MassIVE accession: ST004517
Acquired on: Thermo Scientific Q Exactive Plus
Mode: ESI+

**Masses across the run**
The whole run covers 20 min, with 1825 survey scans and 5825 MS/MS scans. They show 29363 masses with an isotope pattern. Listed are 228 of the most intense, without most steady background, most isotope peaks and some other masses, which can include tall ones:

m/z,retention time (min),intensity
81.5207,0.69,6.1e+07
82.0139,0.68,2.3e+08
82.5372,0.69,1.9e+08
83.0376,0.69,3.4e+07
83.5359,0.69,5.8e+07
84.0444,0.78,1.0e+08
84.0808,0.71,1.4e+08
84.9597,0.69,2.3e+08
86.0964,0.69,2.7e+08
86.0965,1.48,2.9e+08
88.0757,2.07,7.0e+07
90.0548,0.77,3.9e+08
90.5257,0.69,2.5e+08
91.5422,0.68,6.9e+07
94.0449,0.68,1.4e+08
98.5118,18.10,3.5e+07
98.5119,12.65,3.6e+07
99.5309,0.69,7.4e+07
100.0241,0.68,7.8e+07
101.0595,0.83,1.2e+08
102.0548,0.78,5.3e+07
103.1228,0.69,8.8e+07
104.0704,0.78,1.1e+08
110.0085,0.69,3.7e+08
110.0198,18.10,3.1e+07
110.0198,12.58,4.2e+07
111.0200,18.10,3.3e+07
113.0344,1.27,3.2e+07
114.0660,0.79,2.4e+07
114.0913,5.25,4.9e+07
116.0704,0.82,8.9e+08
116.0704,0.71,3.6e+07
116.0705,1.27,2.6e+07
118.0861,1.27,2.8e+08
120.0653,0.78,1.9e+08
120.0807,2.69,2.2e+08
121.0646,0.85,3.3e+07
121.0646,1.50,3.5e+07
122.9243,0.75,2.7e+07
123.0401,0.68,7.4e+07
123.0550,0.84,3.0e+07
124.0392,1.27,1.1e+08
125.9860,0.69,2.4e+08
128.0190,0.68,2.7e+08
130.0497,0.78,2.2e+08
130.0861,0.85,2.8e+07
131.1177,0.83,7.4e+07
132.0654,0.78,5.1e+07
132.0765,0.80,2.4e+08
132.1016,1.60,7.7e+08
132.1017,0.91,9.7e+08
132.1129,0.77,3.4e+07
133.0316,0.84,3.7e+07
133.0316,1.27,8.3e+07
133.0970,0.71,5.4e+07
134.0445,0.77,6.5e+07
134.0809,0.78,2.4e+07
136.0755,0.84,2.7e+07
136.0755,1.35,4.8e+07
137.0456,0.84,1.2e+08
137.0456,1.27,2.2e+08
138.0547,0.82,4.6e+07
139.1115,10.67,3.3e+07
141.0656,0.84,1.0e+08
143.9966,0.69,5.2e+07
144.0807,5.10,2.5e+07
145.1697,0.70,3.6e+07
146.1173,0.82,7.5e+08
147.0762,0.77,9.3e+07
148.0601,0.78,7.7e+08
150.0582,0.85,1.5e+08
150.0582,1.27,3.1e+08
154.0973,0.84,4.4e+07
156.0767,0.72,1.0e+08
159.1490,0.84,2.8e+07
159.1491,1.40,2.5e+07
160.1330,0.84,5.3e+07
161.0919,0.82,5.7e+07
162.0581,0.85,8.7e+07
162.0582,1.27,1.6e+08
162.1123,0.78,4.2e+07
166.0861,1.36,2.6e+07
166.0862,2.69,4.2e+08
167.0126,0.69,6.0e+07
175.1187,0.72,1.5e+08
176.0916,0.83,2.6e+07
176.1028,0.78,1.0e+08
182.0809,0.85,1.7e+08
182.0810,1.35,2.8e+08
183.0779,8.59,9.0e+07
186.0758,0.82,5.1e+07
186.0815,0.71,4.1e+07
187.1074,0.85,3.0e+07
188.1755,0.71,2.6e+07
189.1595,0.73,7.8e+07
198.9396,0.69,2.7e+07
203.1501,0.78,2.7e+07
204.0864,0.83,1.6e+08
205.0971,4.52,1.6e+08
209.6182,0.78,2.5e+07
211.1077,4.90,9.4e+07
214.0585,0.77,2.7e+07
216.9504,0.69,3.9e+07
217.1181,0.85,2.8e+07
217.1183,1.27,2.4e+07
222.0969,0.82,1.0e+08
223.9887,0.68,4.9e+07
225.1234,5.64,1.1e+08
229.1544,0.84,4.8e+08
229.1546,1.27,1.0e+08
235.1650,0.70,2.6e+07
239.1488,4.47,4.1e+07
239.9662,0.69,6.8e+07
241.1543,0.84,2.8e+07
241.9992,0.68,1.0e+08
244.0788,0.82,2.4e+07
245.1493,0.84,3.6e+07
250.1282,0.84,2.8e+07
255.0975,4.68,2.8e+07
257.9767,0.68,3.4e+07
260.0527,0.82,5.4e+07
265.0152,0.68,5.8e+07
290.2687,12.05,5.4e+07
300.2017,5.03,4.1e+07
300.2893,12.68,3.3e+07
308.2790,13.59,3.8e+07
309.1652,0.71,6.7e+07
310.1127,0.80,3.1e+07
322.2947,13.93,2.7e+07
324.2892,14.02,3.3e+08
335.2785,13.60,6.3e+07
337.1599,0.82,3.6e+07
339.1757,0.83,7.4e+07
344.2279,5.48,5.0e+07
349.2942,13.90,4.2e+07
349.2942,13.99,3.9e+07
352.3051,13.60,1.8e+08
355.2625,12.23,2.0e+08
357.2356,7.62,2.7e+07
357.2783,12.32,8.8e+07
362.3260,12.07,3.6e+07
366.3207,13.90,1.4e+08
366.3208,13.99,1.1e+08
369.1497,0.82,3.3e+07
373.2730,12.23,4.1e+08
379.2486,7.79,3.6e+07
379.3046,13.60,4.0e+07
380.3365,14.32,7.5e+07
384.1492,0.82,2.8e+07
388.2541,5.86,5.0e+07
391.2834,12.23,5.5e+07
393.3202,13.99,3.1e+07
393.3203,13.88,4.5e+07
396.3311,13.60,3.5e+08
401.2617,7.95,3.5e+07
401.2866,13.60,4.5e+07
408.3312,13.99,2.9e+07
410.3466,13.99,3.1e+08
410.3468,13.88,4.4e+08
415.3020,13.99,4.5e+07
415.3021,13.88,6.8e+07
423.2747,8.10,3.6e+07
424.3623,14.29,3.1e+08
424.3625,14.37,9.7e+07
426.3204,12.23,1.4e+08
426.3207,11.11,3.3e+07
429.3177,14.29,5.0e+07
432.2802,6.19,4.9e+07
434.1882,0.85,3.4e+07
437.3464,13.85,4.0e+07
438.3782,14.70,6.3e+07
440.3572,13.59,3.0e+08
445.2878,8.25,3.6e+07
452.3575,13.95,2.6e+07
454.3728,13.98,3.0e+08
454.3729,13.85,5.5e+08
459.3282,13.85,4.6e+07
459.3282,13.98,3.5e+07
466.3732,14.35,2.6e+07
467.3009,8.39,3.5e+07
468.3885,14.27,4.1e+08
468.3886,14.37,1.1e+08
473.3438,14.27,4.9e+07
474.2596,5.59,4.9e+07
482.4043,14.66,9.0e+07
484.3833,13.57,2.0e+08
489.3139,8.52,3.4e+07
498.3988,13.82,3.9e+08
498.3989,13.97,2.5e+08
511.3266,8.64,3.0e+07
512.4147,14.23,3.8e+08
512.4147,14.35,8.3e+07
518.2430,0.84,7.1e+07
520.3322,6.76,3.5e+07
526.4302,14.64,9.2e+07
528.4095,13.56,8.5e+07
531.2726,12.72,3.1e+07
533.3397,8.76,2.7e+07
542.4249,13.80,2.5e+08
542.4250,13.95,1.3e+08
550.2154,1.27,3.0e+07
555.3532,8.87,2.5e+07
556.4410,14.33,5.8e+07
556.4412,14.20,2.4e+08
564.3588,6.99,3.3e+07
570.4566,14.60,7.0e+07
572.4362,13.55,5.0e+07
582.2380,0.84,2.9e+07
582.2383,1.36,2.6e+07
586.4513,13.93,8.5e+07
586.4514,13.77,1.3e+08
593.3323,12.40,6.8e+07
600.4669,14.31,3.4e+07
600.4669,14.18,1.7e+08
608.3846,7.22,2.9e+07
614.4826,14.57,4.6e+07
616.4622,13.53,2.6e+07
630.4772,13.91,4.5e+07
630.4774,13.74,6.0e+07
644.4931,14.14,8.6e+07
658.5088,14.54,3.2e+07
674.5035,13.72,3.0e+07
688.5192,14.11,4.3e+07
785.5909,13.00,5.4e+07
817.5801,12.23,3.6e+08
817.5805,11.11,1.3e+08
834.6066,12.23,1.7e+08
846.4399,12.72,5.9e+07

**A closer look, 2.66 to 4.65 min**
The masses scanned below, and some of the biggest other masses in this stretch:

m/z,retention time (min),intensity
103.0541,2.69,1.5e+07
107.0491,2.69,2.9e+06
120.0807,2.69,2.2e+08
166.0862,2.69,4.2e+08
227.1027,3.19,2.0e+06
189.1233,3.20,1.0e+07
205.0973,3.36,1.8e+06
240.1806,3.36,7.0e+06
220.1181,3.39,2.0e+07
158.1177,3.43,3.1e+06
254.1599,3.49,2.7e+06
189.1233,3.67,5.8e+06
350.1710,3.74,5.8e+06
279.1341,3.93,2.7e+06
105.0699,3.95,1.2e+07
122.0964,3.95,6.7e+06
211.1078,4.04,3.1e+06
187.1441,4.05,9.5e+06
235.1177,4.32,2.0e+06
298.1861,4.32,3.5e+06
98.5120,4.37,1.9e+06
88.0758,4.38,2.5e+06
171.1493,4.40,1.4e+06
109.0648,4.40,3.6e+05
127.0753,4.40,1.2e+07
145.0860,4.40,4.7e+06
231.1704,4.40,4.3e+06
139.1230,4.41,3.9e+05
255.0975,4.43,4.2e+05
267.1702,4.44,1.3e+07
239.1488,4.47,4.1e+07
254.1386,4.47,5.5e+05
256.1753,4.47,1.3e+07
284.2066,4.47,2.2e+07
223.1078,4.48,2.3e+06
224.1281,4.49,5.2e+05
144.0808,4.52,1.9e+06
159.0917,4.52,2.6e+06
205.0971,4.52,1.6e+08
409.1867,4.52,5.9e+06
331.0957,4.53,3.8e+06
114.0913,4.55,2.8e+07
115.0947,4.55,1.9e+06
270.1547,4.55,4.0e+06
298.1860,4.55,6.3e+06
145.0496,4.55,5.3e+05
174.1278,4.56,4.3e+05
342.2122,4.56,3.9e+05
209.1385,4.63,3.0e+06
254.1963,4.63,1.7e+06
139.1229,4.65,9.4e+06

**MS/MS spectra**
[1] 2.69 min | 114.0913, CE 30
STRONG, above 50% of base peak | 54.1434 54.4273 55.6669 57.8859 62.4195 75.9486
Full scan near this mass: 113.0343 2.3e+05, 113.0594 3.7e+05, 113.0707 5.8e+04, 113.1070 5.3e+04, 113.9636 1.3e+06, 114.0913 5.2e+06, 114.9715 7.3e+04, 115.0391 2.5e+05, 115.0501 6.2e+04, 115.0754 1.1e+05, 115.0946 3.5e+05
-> Ion formula probably C6H12NO+. A better scan would help confirm this. Some main peaks are unassigned, so the spectrum may be mixed.

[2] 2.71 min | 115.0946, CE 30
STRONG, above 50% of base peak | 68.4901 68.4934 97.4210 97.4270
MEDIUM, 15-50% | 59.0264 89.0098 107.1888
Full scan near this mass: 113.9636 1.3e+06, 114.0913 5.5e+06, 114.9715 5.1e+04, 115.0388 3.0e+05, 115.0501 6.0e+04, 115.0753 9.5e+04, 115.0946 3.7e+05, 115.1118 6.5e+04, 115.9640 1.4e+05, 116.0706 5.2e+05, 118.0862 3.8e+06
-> Ion formula probably C6H12NO+. The selected precursor is its M+1 isotope peak. The spectrum may be mixed.

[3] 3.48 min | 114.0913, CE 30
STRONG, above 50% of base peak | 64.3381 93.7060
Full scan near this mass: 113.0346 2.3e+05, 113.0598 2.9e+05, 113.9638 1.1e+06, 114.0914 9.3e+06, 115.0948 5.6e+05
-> Ion formula probably C6H12NO+. A better scan would help confirm this. Some main peaks are unassigned, so the spectrum may be mixed.

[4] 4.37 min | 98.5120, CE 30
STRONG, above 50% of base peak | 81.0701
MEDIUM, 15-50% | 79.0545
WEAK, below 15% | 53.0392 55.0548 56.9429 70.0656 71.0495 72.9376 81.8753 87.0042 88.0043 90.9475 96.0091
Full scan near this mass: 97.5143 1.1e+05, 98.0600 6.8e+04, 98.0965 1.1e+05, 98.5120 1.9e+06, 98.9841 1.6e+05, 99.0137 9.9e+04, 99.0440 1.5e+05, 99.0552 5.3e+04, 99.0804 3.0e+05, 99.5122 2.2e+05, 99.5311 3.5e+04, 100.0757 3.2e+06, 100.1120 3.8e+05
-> No confident formula. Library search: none.

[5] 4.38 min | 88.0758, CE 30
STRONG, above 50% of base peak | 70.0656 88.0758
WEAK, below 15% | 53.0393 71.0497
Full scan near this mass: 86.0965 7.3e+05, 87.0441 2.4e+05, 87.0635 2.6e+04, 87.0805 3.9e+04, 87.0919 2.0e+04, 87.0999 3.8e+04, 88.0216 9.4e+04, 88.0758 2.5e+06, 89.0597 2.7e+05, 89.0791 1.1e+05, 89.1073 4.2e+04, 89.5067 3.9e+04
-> The ion is C4H10NO+. Possibly formed in the source. Estimated probability 1.00.
Annotated peaks: 53.0393 C4H5+ | 70.0656 C4H8N+ | 71.0497 C4H7O+ | 88.0758 C4H10NO+ precursor

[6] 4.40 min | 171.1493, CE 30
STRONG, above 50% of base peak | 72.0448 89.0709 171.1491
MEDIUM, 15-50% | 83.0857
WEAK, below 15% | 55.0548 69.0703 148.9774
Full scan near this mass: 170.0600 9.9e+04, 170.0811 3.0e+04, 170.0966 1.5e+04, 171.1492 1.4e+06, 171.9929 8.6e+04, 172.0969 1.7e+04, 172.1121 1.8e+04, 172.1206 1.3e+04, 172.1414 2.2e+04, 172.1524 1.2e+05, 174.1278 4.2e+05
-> C9H19N2O+; most likely C9H18N2O as [M+H]+. No structure assigned. Estimated probability 0.89.
Annotated peaks: 55.0548 C4H7+ | 69.0703 C5H9+ | 72.0448 C3H6NO+ | 83.0857 C6H11+ | 89.0709 C3H9N2O+ | 171.1491 C9H19N2O+ precursor
Ranked candidates for C9H18N2O [M+H]+: 0.28 3-Cyclohexyl-1,1-dimethylurea, CN(C)C(=O)NC1CCCCC1 | 0.72 not listed

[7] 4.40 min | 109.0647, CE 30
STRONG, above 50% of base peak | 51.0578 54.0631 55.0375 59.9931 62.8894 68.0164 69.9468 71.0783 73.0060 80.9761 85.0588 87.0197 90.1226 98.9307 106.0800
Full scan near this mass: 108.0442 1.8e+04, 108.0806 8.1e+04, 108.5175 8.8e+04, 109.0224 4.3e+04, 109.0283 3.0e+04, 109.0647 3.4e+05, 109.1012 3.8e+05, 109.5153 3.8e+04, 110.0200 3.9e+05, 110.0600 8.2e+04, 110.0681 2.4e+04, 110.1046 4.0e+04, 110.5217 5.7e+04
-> The ion is C7H9O+. Another ion of the same compound would help confirm this. Some main peaks are unassigned, so the spectrum may be mixed. The spectrum may be mixed.

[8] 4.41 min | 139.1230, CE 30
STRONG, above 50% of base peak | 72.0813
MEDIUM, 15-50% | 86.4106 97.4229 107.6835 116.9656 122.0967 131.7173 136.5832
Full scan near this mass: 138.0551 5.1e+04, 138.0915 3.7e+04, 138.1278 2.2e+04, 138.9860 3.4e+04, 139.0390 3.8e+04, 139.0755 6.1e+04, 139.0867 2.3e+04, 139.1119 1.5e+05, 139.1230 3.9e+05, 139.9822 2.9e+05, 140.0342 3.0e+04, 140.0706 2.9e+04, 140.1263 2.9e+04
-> The ion is C8H15N2+. Possibly formed in the source. Estimated probability 1.00.
Annotated peaks: 72.0813 C4H10N+ | 122.0967 C8H12N+

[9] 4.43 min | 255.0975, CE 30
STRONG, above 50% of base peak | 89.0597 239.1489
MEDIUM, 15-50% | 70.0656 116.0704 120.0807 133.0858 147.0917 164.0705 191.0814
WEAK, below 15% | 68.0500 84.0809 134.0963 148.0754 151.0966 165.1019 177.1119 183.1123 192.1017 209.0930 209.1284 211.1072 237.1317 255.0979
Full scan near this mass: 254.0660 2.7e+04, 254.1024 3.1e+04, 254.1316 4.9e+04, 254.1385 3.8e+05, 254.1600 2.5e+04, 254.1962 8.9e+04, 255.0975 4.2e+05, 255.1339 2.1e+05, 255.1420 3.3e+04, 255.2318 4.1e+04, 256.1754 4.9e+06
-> The ion is C11H15N2O5+. Estimated probability 0.99. Class: Carboxylic acids and derivatives.
Annotated peaks: 68.0500 C4H6N+ | 70.0656 C4H8N+ | 84.0809 C5H10N+ | 89.0597 C4H9O2+ | 116.0704 C5H10NO2+ | 120.0807 C8H10N+ | 134.0963 C9H12N+ | 147.0917 C9H11N2+ | 148.0754 C9H10NO+ | 164.0705 C9H10NO2+ | 165.1019 C9H13N2O+ | 183.1123 C9H15N2O2+ | 191.0814 C10H11N2O2+ | 209.0930 C10H13N2O3+ | 211.1072 C10H15N2O3+ | 255.0979 C11H15N2O5+ precursor

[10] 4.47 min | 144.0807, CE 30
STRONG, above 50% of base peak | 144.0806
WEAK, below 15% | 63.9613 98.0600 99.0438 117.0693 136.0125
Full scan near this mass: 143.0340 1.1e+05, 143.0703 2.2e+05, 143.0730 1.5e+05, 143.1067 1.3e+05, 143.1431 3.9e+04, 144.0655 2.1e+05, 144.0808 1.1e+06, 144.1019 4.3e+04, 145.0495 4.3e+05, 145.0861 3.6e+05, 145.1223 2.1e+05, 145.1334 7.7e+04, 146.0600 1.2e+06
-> Mass differences fit HCN to 117.0693. By mass alone: 117.0693 C9H9+. No confident formula. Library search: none.

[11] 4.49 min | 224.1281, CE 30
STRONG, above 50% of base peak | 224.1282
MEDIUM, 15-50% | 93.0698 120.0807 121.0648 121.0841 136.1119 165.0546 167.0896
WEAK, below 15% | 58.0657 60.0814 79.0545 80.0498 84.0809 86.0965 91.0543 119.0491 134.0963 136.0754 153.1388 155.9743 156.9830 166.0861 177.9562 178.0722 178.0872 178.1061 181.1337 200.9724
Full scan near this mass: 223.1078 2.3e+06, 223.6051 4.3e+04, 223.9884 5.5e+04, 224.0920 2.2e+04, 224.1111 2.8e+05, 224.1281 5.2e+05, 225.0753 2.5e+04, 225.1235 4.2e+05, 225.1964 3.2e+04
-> The ion is C12H18NO3+. A better scan would help confirm this. Estimated probability 0.98.
Annotated peaks: 58.0657 C3H8N+ | 60.0814 C3H10N+ | 79.0545 C6H7+ | 80.0498 C5H6N+ | 84.0809 C5H10N+ | 86.0965 C5H12N+ | 91.0543 C7H7+ | 93.0698 C7H9+ | 119.0491 C8H7O+ | 120.0807 C8H10N+ | 121.0648 C8H9O+ | 134.0963 C9H12N+ | 136.0754 C8H10NO+ | 136.1119 C9H14N+ | 165.0546 C9H9O3+ | 166.0861 C9H12NO2+ | 224.1282 C12H18NO3+ precursor

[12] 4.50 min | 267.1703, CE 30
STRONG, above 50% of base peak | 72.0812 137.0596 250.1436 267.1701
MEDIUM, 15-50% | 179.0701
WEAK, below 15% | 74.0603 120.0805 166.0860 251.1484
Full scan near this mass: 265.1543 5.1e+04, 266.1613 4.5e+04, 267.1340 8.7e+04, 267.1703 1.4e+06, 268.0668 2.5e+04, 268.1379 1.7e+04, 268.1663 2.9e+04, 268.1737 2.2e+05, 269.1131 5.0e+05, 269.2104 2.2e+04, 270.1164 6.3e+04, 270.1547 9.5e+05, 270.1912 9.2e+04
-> [M+H]+ of C14H22N2O3; best candidate, uncertain: COc1cc(CCC(=O)NCCCCN)ccc1O. Estimated probability 0.54.
Annotated peaks: 72.0812 C4H10N+ | 74.0603 C3H8NO+ | 120.0805 C8H10N+ | 137.0596 C8H9O2+ | 166.0860 C9H12NO2+ | 179.0701 C10H11O3+ | 250.1436 C14H20NO3+ | 267.1701 C14H23N2O3+ precursor
Ranked candidates for C14H22N2O3 [M+H]+: 0.54 COc1cc(CCC(=O)NCCCCN)ccc1O | 0.46 not listed

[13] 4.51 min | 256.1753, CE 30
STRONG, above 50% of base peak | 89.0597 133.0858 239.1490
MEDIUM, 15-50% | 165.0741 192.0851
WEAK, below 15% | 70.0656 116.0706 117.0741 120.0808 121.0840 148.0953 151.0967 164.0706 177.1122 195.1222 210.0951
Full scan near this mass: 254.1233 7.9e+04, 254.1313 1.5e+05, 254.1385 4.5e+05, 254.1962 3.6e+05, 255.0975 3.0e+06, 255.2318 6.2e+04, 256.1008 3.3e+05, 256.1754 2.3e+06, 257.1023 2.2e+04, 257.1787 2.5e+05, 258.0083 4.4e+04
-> Likely pentaethylene glycol, OCCOCCOCCOCCOCCO (C10H22O6, [M+NH4]+). Estimated probability 0.87.
Annotated peaks: 89.0597 C4H9O2+ (piece *CCOCCO) | 151.0967 C6H15O4+ (piece *OCCOCCOCCO) | 177.1122 C8H17O4+ (piece *CCOCCOCCOCCO) | 195.1222 C8H19O5+ (piece *OCCOCCOCCOCCO) | 239.1490 C10H23O6+
Ranked candidates for C10H22O6 [M+NH4]+: 0.87 pentaethylene glycol, OCCOCCOCCOCCOCCO | 0.13 not listed

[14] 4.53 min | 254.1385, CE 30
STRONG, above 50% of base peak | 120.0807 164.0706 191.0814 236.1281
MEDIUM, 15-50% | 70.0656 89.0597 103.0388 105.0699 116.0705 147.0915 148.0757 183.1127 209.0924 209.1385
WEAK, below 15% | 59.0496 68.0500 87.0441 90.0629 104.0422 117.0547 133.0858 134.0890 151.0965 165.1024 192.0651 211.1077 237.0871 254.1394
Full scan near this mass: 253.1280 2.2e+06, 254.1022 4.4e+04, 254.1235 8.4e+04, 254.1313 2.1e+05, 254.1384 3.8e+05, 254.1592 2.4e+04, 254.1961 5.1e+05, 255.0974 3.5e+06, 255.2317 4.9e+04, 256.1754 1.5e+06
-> Mass differences fit H2O to 236.1281. By mass alone: 147.0915 C9H11N2+, 120.0807 C8H10N+, 117.0547 C5H9O3+, 116.0705 C5H10NO2+, 105.0699 C8H9+, 103.0388 C4H7O3+, 89.0597 C4H9O2+, 87.0441 C4H7O2+, 70.0656 C4H8N+, 68.0500 C4H6N+. No confident formula. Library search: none. The spectrum may be mixed.

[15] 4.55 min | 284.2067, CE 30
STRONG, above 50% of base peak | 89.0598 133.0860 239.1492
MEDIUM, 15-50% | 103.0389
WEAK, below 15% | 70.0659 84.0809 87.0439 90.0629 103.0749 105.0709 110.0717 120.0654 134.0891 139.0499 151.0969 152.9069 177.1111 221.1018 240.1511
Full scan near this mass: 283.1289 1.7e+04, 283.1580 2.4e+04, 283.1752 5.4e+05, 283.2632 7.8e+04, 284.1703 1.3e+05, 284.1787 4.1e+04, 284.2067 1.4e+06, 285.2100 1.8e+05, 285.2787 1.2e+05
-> [M+NH4]+ of C12H26O6; best candidate, uncertain: 3,6,9,12,15-Pentaoxaheptadecan-1-ol, CCOCCOCCOCCOCCOCCO. Estimated probability 0.53. Class: Organooxygen compounds.
Annotated peaks: 87.0439 C4H7O2+ | 89.0598 C4H9O2+ | 103.0389 C4H7O3+ | 103.0749 C5H11O2+ | 151.0969 C6H15O4+ | 239.1492 C10H23O6+
Ranked candidates for C12H26O6 [M+NH4]+: 0.53 3,6,9,12,15-Pentaoxaheptadecan-1-ol, CCOCCOCCOCCOCCOCCO | 0.47 not listed

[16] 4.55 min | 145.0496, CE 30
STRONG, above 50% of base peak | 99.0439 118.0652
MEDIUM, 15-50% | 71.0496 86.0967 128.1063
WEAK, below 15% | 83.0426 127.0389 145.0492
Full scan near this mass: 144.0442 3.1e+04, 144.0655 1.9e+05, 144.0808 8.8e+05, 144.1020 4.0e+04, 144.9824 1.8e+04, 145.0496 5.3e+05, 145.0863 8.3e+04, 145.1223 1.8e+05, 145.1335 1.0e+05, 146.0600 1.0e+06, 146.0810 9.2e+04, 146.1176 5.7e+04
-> Mass differences fit H2O to 127.0389, CH2O2 to 99.0439, C2H2O3 to 71.0496. By mass alone: 127.0389 C6H7O3+, 99.0439 C5H7O2+, 71.0496 C4H7O+. No confident formula. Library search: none.

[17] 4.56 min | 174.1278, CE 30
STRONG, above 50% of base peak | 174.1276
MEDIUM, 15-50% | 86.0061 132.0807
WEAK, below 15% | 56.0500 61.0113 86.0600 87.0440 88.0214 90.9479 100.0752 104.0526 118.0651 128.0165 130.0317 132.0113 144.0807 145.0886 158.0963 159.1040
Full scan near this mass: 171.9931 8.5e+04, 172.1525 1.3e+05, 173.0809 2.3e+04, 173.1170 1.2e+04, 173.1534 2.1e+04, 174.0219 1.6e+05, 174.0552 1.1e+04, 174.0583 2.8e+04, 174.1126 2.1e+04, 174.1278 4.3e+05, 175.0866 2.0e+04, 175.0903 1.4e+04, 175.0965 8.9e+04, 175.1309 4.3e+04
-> [M+H]+ of C12H15N; best candidate, uncertain: 2,2,4-Trimethyl-1,2-dihydroquinoline, CC1=CC(C)(C)Nc2ccccc21.

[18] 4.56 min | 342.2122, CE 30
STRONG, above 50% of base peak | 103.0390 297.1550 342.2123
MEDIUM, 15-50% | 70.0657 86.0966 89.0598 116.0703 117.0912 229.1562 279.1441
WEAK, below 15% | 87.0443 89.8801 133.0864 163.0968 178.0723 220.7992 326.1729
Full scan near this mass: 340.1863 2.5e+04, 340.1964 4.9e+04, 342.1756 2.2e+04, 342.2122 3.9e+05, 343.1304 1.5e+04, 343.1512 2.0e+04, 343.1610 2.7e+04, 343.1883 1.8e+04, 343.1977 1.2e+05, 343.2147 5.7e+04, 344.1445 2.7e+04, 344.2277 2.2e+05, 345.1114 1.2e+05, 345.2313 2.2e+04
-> The ion is C14H32NO8+. Estimated probability 0.94.
Annotated peaks: 87.0443 C4H7O2+ | 89.0598 C4H9O2+ | 103.0390 C4H7O3+ | 117.0912 C6H13O2+ | 163.0968 C7H15O4+ | 279.1441 C12H23O7+ | 297.1550 C12H25O8+ | 342.2123 C14H32NO8+ precursor

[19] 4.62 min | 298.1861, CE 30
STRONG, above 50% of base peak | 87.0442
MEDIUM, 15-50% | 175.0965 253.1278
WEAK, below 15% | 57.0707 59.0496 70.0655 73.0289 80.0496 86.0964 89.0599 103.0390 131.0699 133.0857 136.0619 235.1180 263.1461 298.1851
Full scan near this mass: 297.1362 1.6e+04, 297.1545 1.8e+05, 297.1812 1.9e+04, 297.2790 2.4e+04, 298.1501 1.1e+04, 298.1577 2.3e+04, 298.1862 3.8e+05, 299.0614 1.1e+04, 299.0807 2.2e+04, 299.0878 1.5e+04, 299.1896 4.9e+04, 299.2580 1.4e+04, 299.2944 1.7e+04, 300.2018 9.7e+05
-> C12H28NO7+; most likely C12H24O7 as [M+NH4]+. No structure assigned. Estimated probability 0.96.
Annotated peaks: 57.0707 C4H9+ | 59.0496 C3H7O+ | 73.0289 C3H5O2+ | 87.0442 C4H7O2+ | 89.0599 C4H9O2+ | 103.0390 C4H7O3+ | 131.0699 C6H11O3+ | 235.1180 C10H19O6+ | 253.1278 C10H21O7+ | 298.1851 C12H28NO7+ precursor
Ranked candidates for C12H24O7 [M+NH4]+: 0.14 O=CCOCCOCCOCCOCCOCCO | 0.06 1,4,7,10,13,16-hexaoxacyclooctadecan-2-ol, OC1COCCOCCOCCOCCOCCO1 | 0.80 not listed

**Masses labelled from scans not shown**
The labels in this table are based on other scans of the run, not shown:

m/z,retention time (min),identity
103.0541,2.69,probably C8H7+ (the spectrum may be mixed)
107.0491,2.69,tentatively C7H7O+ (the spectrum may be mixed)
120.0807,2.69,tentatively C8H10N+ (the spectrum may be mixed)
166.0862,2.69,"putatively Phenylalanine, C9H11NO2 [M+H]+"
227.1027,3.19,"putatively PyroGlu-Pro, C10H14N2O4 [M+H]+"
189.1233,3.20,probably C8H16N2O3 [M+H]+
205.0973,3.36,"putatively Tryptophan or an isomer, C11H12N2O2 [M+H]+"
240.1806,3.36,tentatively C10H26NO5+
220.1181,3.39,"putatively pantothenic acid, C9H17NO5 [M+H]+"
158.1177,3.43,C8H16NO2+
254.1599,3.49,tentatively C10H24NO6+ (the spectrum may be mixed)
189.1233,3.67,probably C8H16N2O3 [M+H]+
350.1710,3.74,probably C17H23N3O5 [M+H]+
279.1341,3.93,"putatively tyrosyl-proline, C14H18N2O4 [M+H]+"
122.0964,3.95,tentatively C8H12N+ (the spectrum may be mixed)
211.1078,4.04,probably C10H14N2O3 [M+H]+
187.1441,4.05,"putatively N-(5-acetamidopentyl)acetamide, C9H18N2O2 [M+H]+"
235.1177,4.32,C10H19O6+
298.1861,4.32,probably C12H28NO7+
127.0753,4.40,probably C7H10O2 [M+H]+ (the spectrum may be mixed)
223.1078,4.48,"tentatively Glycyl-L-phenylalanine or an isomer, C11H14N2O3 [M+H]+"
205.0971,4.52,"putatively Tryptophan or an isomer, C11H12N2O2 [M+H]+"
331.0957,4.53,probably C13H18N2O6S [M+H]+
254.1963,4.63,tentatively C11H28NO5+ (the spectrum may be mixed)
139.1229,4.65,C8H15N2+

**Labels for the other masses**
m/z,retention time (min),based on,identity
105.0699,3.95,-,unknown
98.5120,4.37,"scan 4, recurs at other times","unknown (perhaps background, or a peak's tail)"
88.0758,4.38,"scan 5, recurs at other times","C4H10NO+ (perhaps background, or a peak's tail)"
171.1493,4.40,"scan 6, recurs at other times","probably C9H18N2O [M+H]+ (perhaps background, or a peak's tail)"
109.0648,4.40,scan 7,probably C7H9O+ (the spectrum may be mixed)
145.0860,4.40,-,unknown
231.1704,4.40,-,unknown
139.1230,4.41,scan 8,C8H15N2+
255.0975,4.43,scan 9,C11H15N2O5+
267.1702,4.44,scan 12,"tentatively COc1cc(CCC(=O)NCCCCN)ccc1O, C14H22N2O3 [M+H]+"
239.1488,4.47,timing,"probably [M+H]+ of the molecule that gives 256.1753 (likely pentaethylene glycol), usually a lab contaminant"
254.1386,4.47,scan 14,unknown
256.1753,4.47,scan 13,"likely pentaethylene glycol, C10H22O6 [M+NH4]+, usually a lab contaminant"
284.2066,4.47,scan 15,"tentatively 3,6,9,12,15-Pentaoxaheptadecan-1-ol, C12H26O6 [M+NH4]+, usually a lab contaminant"
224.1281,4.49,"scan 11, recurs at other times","probably C12H18NO3+ (perhaps background, or a peak's tail)"
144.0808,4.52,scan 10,unknown
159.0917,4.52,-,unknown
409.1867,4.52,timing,probably [2M+H]+ of the molecule that gives 205.0971 (putatively Tryptophan or an isomer)
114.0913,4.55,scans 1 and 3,tentatively C6H12NO+ (the spectrum may be mixed)
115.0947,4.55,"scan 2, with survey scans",probably an isotope peak of 114.0913
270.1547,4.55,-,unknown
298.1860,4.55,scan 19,probably C12H24O7 [M+NH4]+
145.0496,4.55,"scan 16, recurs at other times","unknown (perhaps background, or a peak's tail)"
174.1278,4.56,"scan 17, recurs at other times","tentatively 2,2,4-Trimethyl-1,2-dihydroquinoline, C12H15N [M+H]+, usually a lab contaminant (perhaps background, or a peak's tail)"
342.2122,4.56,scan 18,C14H32NO8+
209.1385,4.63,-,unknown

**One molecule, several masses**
- At 4.47 min, 2 masses probably come from one molecule, likely pentaethylene glycol (C10H22O6), usually a lab contaminant: 256.1753 [M+NH4]+ and 239.1488 [M+H]+.
- At 4.52 min, 2 masses probably come from one molecule, putatively Tryptophan or an isomer (C11H12N2O2): 205.0971 [M+H]+ and 409.1867 [2M+H]+.